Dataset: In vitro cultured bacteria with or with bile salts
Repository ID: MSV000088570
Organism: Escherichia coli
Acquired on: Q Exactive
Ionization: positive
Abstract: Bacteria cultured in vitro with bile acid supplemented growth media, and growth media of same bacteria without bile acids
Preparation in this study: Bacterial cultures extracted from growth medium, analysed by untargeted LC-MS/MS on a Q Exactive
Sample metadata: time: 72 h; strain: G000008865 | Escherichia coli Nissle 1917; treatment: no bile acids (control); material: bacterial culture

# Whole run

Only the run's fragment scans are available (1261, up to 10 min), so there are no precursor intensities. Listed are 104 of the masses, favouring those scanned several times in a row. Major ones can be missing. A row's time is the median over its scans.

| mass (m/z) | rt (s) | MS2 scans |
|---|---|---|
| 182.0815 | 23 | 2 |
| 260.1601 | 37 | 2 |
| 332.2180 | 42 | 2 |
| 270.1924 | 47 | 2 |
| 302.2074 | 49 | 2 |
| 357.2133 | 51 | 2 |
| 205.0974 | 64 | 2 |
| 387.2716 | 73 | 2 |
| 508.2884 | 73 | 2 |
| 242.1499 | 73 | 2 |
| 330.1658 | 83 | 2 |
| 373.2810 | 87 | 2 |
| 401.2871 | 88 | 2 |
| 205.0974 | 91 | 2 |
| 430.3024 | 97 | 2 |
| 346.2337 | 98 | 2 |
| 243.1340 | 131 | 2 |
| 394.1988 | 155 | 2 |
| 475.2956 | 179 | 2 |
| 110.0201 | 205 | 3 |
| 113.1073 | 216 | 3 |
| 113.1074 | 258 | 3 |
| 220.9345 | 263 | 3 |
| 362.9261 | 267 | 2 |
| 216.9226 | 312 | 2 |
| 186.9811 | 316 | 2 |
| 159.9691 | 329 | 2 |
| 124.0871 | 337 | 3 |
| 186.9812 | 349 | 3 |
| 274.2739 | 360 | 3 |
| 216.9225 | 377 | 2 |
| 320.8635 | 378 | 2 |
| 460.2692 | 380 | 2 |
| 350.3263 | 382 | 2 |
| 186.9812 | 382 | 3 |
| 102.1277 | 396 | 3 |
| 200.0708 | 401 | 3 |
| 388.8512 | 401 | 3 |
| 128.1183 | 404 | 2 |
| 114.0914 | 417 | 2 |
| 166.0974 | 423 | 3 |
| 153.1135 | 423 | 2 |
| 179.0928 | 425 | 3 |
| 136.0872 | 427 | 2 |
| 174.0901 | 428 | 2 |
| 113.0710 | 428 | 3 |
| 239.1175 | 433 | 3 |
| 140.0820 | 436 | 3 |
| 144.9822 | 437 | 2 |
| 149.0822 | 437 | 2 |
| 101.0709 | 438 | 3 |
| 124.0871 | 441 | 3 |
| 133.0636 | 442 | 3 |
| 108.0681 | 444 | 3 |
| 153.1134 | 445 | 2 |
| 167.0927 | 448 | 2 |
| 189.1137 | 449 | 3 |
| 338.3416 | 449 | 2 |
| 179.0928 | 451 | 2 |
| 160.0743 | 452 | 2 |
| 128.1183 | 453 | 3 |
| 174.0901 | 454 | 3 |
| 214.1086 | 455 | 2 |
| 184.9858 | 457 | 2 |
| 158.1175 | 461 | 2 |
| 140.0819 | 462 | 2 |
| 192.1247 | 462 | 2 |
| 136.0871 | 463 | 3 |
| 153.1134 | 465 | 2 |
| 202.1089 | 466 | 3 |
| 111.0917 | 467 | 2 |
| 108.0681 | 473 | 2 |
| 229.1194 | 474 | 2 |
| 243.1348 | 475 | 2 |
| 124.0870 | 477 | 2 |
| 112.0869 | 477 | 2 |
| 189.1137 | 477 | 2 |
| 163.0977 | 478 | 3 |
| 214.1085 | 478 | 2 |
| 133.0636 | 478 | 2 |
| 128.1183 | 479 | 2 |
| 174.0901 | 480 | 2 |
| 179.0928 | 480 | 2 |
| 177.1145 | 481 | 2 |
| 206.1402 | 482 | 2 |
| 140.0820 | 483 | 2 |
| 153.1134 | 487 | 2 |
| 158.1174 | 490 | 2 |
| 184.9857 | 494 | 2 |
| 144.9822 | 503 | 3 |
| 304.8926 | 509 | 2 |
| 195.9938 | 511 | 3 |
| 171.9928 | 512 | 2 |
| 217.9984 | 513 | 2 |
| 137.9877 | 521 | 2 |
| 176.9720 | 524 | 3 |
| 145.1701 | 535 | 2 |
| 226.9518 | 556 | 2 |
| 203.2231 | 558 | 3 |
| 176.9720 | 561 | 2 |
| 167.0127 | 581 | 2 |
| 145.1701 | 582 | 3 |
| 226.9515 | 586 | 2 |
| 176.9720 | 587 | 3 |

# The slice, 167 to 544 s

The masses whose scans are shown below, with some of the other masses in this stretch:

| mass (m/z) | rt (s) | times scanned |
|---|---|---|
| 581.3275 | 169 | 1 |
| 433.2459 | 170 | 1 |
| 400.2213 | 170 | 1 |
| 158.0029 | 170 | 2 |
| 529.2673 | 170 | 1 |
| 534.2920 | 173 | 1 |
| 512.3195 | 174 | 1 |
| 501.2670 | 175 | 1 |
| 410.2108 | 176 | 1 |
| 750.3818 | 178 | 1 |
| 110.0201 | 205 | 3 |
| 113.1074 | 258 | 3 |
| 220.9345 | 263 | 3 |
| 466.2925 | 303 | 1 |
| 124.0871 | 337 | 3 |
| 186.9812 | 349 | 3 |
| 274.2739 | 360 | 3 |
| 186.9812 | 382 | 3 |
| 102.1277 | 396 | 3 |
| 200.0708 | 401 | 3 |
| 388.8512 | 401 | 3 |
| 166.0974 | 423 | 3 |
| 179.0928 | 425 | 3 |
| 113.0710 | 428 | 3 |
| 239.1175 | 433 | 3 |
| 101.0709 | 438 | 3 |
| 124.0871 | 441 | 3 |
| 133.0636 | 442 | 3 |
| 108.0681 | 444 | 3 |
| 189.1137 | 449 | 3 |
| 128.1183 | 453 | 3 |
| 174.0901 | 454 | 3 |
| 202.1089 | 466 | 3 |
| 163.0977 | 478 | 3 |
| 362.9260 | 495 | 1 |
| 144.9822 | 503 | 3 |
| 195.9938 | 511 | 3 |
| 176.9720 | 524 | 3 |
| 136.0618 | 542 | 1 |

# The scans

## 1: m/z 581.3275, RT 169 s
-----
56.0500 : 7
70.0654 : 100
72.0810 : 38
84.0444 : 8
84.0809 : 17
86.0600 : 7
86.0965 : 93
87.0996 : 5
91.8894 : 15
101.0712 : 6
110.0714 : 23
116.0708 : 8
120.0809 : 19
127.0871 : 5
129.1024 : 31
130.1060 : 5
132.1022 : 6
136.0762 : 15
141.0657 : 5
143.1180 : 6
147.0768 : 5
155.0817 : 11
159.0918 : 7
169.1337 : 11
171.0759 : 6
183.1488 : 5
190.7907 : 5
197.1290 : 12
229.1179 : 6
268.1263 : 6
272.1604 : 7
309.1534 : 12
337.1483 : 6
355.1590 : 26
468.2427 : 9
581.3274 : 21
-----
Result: Ion C25H46N6NaO8+, likely [M+Na]+ of C25H46N6O8; structure open. Another ion of the same compound would help confirm this. Estimated probability 0.83.
Peak formulas, by exact mass:
- m/z 56.0500 C3H6N+
- m/z 70.0654 C4H8N+
- m/z 72.0810 C4H10N+
- m/z 84.0444 C4H6NO+
- m/z 84.0809 C5H10N+
- m/z 86.0600 C4H8NO+
- m/z 86.0965 C5H12N+
- m/z 101.0712 C4H9N2O+
- m/z 110.0714 C5H8N3+
- m/z 116.0708 C5H10NO2+
- m/z 120.0809 C8H10N+
- m/z 127.0871 C6H11N2O+
- m/z 129.1024 C6H13N2O+
- m/z 132.1022 C6H14NO2+
- m/z 136.0762 C8H10NO+
- m/z 141.0657 C6H9N2O2+
- m/z 143.1180 C7H15N2O+
- m/z 147.0768 C5H11N2O3+
- m/z 155.0817 C7H11N2O2+
- m/z 159.0918 C10H11N2+
- m/z 169.1337 C9H17N2O+
- m/z 171.0759 C7H11N2O3+
- m/z 183.1488 C10H19N2O+
- m/z 197.1290 C10H17N2O2+
- m/z 272.1604 C12H22N3O4+
- m/z 468.2427 C19H35N5NaO7+
- m/z 581.3274 C25H46N6NaO8+ precursor

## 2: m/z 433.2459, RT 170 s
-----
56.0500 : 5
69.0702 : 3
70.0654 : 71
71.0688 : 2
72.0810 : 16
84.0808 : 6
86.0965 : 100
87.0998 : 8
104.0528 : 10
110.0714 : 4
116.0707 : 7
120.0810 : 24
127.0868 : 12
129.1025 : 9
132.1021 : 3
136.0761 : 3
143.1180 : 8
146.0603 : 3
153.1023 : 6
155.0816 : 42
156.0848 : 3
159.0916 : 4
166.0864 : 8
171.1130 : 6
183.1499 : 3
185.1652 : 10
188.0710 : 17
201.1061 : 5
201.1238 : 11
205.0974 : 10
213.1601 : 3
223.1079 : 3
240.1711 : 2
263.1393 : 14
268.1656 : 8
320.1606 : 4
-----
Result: Best ion formula, uncertain: C22H33N4O5+. Estimated probability 0.56.
Peak formulas, by exact mass:
- m/z 56.0500 C3H6N+
- m/z 70.0654 C4H8N+
- m/z 72.0810 C4H10N+
- m/z 84.0808 C5H10N+
- m/z 86.0965 C5H12N+
- m/z 110.0714 C5H8N3+
- m/z 116.0707 C5H10NO2+
- m/z 120.0810 C8H10N+
- m/z 127.0868 C6H11N2O+
- m/z 129.1025 C6H13N2O+
- m/z 143.1180 C7H15N2O+
- m/z 153.1023 C8H13N2O+
- m/z 155.0816 C7H11N2O2+
- m/z 159.0916 C10H11N2+
- m/z 166.0864 C9H12NO2+
- m/z 171.1130 C8H15N2O2+
- m/z 185.1652 C10H21N2O+
- m/z 188.0710 C11H10NO2+
- m/z 201.1238 C9H17N2O3+
- m/z 205.0974 C11H13N2O2+
- m/z 263.1393 C14H19N2O3+
- m/z 268.1656 C13H22N3O3+

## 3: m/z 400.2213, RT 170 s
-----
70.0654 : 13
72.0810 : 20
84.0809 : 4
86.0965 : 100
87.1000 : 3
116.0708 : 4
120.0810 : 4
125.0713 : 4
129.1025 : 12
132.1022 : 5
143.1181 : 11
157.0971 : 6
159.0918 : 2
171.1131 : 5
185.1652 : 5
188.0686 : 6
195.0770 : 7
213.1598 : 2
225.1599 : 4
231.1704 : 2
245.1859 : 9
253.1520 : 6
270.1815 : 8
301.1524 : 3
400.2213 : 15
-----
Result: Ion C20H31N3NaO4+, likely [M+Na]+ of C20H31N3O4; structure open. A better scan would help confirm this. Estimated probability 0.84.
Peak formulas, by exact mass:
- m/z 70.0654 C4H8N+
- m/z 72.0810 C4H10N+
- m/z 84.0809 C5H10N+
- m/z 86.0965 C5H12N+
- m/z 120.0810 C8H10N+
- m/z 129.1025 C6H13N2O+
- m/z 132.1022 C6H14NO2+
- m/z 143.1181 C7H15N2O+
- m/z 157.0971 C7H13N2O2+
- m/z 171.1131 C8H15N2O2+
- m/z 185.1652 C10H21N2O+
- m/z 188.0686 C9H11NNaO2+
- m/z 195.0770 C9H11N2O3+
- m/z 245.1859 C12H25N2O3+
- m/z 253.1520 C11H22N2NaO3+
- m/z 270.1815 C13H24N3O3+
- m/z 400.2213 C20H31N3NaO4+ precursor

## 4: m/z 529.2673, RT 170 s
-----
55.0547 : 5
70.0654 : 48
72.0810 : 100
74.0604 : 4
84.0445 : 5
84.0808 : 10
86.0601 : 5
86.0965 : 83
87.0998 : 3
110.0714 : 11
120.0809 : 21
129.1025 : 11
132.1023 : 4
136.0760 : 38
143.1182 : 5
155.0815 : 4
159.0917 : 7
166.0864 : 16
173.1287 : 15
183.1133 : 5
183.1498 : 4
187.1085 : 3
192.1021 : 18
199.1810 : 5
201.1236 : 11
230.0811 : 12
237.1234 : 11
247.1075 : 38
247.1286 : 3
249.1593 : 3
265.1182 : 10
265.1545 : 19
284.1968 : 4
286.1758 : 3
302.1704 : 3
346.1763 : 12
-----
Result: Best ion formula, uncertain: C27H37N4O7+. This spectrum alone may not be enough to confirm it. Estimated probability 0.73.
Peak formulas, by exact mass:
- m/z 55.0547 C4H7+
- m/z 70.0654 C4H8N+
- m/z 72.0810 C4H10N+
- m/z 74.0604 C3H8NO+
- m/z 84.0445 C4H6NO+
- m/z 84.0808 C5H10N+
- m/z 86.0601 C4H8NO+
- m/z 86.0965 C5H12N+
- m/z 110.0714 C5H8N3+
- m/z 120.0809 C8H10N+
- m/z 129.1025 C6H13N2O+
- m/z 132.1023 C6H14NO2+
- m/z 136.0760 C8H10NO+
- m/z 143.1182 C7H15N2O+
- m/z 159.0917 C10H11N2+
- m/z 166.0864 C9H12NO2+
- m/z 173.1287 C8H17N2O2+
- m/z 183.1133 C9H15N2O2+
- m/z 192.1021 C11H14NO2+
- m/z 199.1810 C11H23N2O+
- m/z 201.1236 C9H17N2O3+
- m/z 230.0811 C13H12NO3+
- m/z 237.1234 C12H17N2O3+
- m/z 247.1075 C13H15N2O3+
- m/z 265.1182 C13H17N2O4+
- m/z 265.1545 C14H21N2O3+
- m/z 346.1763 C18H24N3O4+

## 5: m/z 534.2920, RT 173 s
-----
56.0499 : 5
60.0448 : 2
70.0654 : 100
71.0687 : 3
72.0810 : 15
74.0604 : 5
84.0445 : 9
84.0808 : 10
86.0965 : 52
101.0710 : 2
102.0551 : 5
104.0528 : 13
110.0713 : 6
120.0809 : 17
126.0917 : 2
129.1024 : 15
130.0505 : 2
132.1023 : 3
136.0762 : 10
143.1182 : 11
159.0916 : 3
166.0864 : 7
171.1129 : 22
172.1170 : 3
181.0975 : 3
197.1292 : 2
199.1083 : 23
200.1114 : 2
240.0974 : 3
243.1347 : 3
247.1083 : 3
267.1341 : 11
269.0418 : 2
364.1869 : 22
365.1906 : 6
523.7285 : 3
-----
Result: Ion C26H40N5O7+, likely [M+H]+ of C26H39N5O7; structure open. Estimated probability 0.92. Likely class: Polypeptides. A better scan would help confirm this.
Peak formulas, by exact mass:
- m/z 56.0499 C3H6N+
- m/z 70.0654 C4H8N+
- m/z 72.0810 C4H10N+
- m/z 74.0604 C3H8NO+
- m/z 84.0445 C4H6NO+
- m/z 84.0808 C5H10N+
- m/z 86.0965 C5H12N+
- m/z 102.0551 C4H8NO2+
- m/z 110.0713 C5H8N3+
- m/z 120.0809 C8H10N+
- m/z 129.1024 C6H13N2O+
- m/z 136.0762 C8H10NO+
- m/z 143.1182 C7H15N2O+
- m/z 166.0864 C9H12NO2+
- m/z 171.1129 C8H15N2O2+
- m/z 199.1083 C9H15N2O3+
- m/z 267.1341 C13H19N2O4+
- m/z 364.1869 C18H26N3O5+

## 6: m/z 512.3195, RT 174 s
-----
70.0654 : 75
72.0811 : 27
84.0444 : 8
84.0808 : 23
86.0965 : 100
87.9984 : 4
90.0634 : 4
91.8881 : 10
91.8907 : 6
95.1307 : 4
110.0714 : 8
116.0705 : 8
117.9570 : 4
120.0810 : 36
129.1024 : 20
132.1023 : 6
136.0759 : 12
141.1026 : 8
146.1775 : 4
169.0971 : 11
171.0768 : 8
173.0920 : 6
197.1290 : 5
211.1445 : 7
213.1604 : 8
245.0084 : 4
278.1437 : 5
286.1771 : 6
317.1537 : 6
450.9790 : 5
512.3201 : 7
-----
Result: Low-mass fragments fit 173.0920 C7H13N2O3+, 171.0768 C7H11N2O3+, 141.1026 C7H13N2O+, 136.0759 C8H10NO+, 132.1023 C6H14NO2+, 129.1024 C6H13N2O+, 120.0810 C8H10N+, 116.0705 C5H10NO2+, 110.0714 C5H8N3+, 86.0965 C5H12N+, 84.0808 C5H10N+, 84.0444 C4H6NO+, 72.0811 C4H10N+, 70.0654 C4H8N+. Commonly read as 120.0810 (phenylalanine immonium), 86.0965 (leucine or isoleucine immonium), 84.0808 (lysine or pipecolate immonium), though other structures fit. No confident formula. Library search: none.

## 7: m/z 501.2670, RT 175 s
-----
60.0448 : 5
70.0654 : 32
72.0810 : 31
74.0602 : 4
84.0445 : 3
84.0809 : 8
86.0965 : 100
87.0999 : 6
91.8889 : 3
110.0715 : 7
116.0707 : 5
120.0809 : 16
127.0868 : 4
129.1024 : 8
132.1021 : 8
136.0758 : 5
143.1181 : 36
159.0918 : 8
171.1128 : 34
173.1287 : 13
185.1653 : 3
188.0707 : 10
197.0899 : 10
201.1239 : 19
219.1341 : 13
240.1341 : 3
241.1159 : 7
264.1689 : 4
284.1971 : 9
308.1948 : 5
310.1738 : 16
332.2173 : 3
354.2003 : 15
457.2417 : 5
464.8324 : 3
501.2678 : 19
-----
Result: Best ion formula, uncertain: C24H38N4NaO6+. Another ion of the same compound would help confirm this. Estimated probability 0.69.
Peak formulas, by exact mass:
- m/z 60.0448 C2H6NO+
- m/z 70.0654 C4H8N+
- m/z 72.0810 C4H10N+
- m/z 74.0602 C3H8NO+
- m/z 84.0809 C5H10N+
- m/z 86.0965 C5H12N+
- m/z 110.0715 C5H8N3+
- m/z 116.0707 C5H10NO2+
- m/z 120.0809 C8H10N+
- m/z 129.1024 C6H13N2O+
- m/z 132.1021 C6H14NO2+
- m/z 136.0758 C8H10NO+
- m/z 143.1181 C7H15N2O+
- m/z 159.0918 C10H11N2+
- m/z 171.1128 C8H15N2O2+
- m/z 173.1287 C8H17N2O2+
- m/z 188.0707 C11H10NO2+
- m/z 197.0899 C7H14N2NaO3+
- m/z 201.1239 C9H17N2O3+
- m/z 219.1341 C9H19N2O4+
- m/z 241.1159 C9H18N2NaO4+
- m/z 284.1971 C14H26N3O3+
- m/z 308.1948 C14H27N3NaO3+
- m/z 310.1738 C13H25N3NaO4+
- m/z 354.2003 C15H29N3NaO5+
- m/z 457.2417 C22H34N4NaO5+ loss of C2H4O
- m/z 501.2678 C24H38N4NaO6+ precursor

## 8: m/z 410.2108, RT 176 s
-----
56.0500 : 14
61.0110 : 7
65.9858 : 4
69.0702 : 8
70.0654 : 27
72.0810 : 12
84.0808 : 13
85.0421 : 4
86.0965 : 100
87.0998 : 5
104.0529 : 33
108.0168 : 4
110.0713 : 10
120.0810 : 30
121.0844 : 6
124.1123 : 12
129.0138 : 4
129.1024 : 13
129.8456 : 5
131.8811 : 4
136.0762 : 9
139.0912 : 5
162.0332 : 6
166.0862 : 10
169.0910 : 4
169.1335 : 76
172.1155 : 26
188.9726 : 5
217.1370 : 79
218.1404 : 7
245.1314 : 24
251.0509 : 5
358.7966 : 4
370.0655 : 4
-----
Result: [M+H]+ of C20H31N3O4S; a weak lead is Ile-Met-Phe, CCC(C)C(N)C(=O)NC(CCSC)C(=O)NC(Cc1ccccc1)C(=O)O or something close to it. Estimated probability 0.52. Likely class: Polypeptides.
Peak formulas, by exact mass:
- m/z 56.0500 C3H6N+
- m/z 61.0110 C2H5S+
- m/z 69.0702 C5H9+
- m/z 70.0654 C4H8N+
- m/z 72.0810 C4H10N+
- m/z 84.0808 C5H10N+
- m/z 86.0965 C5H12N+
- m/z 104.0529 C4H10NS+
- m/z 110.0713 C5H8N3+
- m/z 120.0810 C8H10N+
- m/z 124.1123 C8H14N+
- m/z 129.1024 C6H13N2O+
- m/z 136.0762 C8H10NO+
- m/z 166.0862 C9H12NO2+
- m/z 169.1335 C9H17N2O+
- m/z 172.1155 C9H18NS+
- m/z 217.1370 C10H21N2OS+
- m/z 245.1314 C11H21N2O2S+
Candidates for C20H31N3O4S [M+H]+, with the chance of each:
- Ile-Met-Phe, CCC(C)C(N)C(=O)NC(CCSC)C(=O)NC(Cc1ccccc1)C(=O)O 12%
- Leu-Met-Phe, CSCCC(NC(=O)C(N)CC(C)C)C(=O)NC(Cc1ccccc1)C(=O)O 7%
- other 81%

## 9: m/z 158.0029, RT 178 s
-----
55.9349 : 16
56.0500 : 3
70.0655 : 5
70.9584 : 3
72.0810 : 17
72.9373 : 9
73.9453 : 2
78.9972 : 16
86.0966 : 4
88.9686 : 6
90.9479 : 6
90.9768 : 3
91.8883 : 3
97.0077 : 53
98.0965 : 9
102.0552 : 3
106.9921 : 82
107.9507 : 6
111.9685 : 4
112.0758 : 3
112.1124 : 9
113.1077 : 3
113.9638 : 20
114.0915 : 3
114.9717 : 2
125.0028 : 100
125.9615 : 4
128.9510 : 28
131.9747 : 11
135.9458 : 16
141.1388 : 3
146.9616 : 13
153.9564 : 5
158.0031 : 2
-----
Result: No confident formula. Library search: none.

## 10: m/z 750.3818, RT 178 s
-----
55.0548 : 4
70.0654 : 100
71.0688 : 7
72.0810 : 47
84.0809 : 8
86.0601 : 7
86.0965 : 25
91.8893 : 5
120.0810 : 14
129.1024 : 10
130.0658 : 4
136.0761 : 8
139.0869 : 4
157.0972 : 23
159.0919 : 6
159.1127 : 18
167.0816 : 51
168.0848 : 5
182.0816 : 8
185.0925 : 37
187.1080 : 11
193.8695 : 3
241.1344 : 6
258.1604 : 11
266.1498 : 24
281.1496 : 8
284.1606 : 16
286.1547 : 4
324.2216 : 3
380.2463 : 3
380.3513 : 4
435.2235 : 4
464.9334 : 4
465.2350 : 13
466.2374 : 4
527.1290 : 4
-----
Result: Ion C38H52N7O9+, likely [M+H]+ of C38H51N7O9; structure open. Estimated probability 0.83.
Peak formulas, by exact mass:
- m/z 70.0654 C4H8N+
- m/z 72.0810 C4H10N+
- m/z 84.0809 C5H10N+
- m/z 86.0601 C4H8NO+
- m/z 86.0965 C5H12N+
- m/z 120.0810 C8H10N+
- m/z 129.1024 C6H13N2O+
- m/z 130.0658 C9H8N+
- m/z 136.0761 C8H10NO+
- m/z 157.0972 C7H13N2O2+
- m/z 159.0919 C10H11N2+
- m/z 159.1127 C7H15N2O2+
- m/z 167.0816 C8H11N2O2+
- m/z 182.0816 C9H12NO3+
- m/z 185.0925 C8H13N2O3+
- m/z 187.1080 C8H15N2O3+
- m/z 241.1344 C15H17N2O+
- m/z 258.1604 C15H20N3O+
- m/z 266.1498 C13H20N3O3+
- m/z 281.1496 C14H21N2O4+
- m/z 284.1606 C13H22N3O4+
- m/z 465.2350 C22H33N4O7+
Candidates for C38H51N7O9 [M+H]+, with the chance of each:
- CC(C)C(N)C(=O)NC(Cc1c[nH]c2ccccc12)C(=O)N1CCCC1C(=O)NC(CO)C(=O)NC(C(=O)NC(Cc1ccc(O)cc1)C(=O)O)C(C)C (in silico) 11%
- CC(C)C(NC(=O)C(CO)NC(=O)C1CCCN1C(=O)C(NC(=O)C(N)Cc1c[nH]c2ccccc12)C(C)C)C(=O)NC(Cc1ccc(O)cc1)C(=O)O 4%
- other 85%

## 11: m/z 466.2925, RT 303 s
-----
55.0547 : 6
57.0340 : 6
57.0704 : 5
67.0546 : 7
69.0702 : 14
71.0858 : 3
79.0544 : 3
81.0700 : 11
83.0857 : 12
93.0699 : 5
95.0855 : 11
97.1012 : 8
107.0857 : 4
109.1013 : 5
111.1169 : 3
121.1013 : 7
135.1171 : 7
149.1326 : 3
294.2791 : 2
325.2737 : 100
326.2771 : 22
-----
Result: lysophosphatidylethanolamine; LPE 17:1; C22H44NO7P; [M+H]+.
Peak formulas, by exact mass:
- m/z 55.0547 C4H7+
- m/z 57.0340 C3H5O+
- m/z 57.0704 C4H9+
- m/z 67.0546 C5H7+
- m/z 69.0702 C5H9+
- m/z 81.0700 C6H9+
- m/z 83.0857 C6H11+
- m/z 93.0699 C7H9+
- m/z 95.0855 C7H11+
- m/z 97.1012 C7H13+
- m/z 107.0857 C8H11+
- m/z 109.1013 C8H13+
- m/z 121.1013 C9H13+
- m/z 135.1171 C10H15+
- m/z 325.2737 C20H37O3+

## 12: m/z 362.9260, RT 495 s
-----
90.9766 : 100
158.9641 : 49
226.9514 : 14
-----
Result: Reads as salt cluster ion. Estimated probability 0.94.

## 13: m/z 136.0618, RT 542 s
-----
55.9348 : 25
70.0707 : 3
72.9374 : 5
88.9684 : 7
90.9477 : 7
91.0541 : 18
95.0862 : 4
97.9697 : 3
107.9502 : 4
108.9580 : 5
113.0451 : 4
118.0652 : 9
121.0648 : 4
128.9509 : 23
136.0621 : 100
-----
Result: Best ion formula, uncertain: C5H6N5+.

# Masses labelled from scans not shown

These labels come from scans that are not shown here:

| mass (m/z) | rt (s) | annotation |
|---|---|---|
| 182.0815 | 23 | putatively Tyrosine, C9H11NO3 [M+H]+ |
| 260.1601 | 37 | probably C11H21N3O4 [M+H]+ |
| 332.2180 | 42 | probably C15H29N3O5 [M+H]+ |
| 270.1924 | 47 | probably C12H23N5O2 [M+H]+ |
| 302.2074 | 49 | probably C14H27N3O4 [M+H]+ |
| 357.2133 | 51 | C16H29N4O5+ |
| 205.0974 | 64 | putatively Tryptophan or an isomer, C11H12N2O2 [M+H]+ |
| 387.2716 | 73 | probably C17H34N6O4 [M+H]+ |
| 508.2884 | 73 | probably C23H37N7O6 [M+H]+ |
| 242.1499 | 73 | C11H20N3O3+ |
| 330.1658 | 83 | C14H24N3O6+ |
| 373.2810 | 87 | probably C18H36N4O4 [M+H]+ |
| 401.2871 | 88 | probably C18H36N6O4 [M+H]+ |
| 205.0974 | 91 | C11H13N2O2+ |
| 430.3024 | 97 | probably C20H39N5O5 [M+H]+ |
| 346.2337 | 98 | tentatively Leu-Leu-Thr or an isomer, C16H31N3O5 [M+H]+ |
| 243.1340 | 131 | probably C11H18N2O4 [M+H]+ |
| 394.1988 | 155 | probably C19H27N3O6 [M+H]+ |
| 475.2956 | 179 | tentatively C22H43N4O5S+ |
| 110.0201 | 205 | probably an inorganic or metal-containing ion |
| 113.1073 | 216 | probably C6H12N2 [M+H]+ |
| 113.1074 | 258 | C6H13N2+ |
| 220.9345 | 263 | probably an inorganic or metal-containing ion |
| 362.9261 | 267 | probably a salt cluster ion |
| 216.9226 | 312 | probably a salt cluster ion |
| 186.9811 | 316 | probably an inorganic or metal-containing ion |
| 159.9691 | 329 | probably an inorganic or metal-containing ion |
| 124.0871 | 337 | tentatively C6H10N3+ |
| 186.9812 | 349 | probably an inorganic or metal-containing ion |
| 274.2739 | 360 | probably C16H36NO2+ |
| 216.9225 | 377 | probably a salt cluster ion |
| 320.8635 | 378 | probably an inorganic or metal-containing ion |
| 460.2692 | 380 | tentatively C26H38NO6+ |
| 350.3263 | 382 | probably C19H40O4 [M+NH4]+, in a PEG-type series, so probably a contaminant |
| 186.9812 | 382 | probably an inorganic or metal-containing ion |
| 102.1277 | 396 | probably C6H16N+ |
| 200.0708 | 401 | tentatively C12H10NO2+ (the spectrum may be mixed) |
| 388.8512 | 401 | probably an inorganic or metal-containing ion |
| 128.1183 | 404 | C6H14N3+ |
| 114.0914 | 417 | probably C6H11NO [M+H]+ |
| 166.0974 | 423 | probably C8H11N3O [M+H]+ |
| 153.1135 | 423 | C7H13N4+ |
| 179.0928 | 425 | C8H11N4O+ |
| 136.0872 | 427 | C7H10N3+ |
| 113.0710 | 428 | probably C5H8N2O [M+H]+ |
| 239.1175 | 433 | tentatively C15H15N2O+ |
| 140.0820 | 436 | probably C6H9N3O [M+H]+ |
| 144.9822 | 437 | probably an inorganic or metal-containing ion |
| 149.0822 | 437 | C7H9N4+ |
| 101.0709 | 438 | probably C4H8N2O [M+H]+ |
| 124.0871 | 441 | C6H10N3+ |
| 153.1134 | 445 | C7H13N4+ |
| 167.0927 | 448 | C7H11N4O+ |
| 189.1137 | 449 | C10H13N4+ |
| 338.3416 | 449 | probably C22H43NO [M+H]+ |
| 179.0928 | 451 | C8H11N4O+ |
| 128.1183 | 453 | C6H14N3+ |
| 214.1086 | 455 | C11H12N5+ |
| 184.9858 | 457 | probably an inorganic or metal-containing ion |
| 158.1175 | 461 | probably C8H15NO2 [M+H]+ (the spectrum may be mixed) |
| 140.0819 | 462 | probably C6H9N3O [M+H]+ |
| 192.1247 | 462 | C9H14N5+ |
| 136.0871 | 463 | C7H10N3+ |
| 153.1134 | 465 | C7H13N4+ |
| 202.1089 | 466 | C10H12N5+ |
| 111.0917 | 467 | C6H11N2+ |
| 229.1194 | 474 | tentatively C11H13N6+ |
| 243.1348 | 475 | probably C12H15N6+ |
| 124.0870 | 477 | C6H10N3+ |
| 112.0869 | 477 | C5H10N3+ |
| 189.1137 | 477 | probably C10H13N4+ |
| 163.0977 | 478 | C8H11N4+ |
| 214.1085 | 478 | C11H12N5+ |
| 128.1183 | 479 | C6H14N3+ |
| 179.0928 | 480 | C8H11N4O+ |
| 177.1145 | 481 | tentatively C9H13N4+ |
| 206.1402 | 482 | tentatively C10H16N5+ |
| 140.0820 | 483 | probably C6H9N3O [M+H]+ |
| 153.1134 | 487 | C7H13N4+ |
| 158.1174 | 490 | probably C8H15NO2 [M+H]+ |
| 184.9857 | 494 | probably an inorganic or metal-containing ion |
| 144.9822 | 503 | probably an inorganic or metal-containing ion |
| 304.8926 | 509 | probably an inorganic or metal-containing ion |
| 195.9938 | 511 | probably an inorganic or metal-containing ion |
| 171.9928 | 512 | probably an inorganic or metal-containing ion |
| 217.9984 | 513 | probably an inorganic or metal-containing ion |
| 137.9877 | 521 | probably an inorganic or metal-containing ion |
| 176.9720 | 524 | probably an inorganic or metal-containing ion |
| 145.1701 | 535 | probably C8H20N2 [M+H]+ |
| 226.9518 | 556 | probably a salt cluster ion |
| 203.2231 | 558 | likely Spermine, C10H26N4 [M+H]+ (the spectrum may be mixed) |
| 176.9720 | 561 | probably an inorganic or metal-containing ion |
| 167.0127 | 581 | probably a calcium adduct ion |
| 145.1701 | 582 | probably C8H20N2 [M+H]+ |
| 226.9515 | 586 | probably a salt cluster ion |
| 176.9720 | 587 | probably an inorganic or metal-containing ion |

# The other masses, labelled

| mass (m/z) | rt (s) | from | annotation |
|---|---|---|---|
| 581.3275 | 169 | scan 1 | probably C25H46N6O8 [M+Na]+ |
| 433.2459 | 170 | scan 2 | tentatively C22H33N4O5+ |
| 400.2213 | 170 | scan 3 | probably C20H31N3O4 [M+Na]+ |
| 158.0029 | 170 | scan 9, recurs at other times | unknown (perhaps background, or a peak's tail) |
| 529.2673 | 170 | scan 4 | tentatively C27H37N4O7+ |
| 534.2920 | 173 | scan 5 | probably C26H39N5O7 [M+H]+ |
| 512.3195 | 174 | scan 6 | unknown |
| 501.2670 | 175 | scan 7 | tentatively C24H38N4NaO6+ |
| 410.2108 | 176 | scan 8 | tentatively Ile-Met-Phe or an isomer, C20H31N3O4S [M+H]+ |
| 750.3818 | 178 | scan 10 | probably C38H51N7O9 [M+H]+ |
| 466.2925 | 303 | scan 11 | LPE 17:1, C22H44NO7P [M+H]+ |
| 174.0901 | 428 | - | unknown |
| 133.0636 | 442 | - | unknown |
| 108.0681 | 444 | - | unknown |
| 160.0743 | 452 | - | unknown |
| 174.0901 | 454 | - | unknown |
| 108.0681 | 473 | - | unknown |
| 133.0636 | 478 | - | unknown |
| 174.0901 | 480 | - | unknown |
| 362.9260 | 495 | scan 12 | probably a salt cluster ion |
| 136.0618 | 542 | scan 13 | tentatively C5H6N5+ |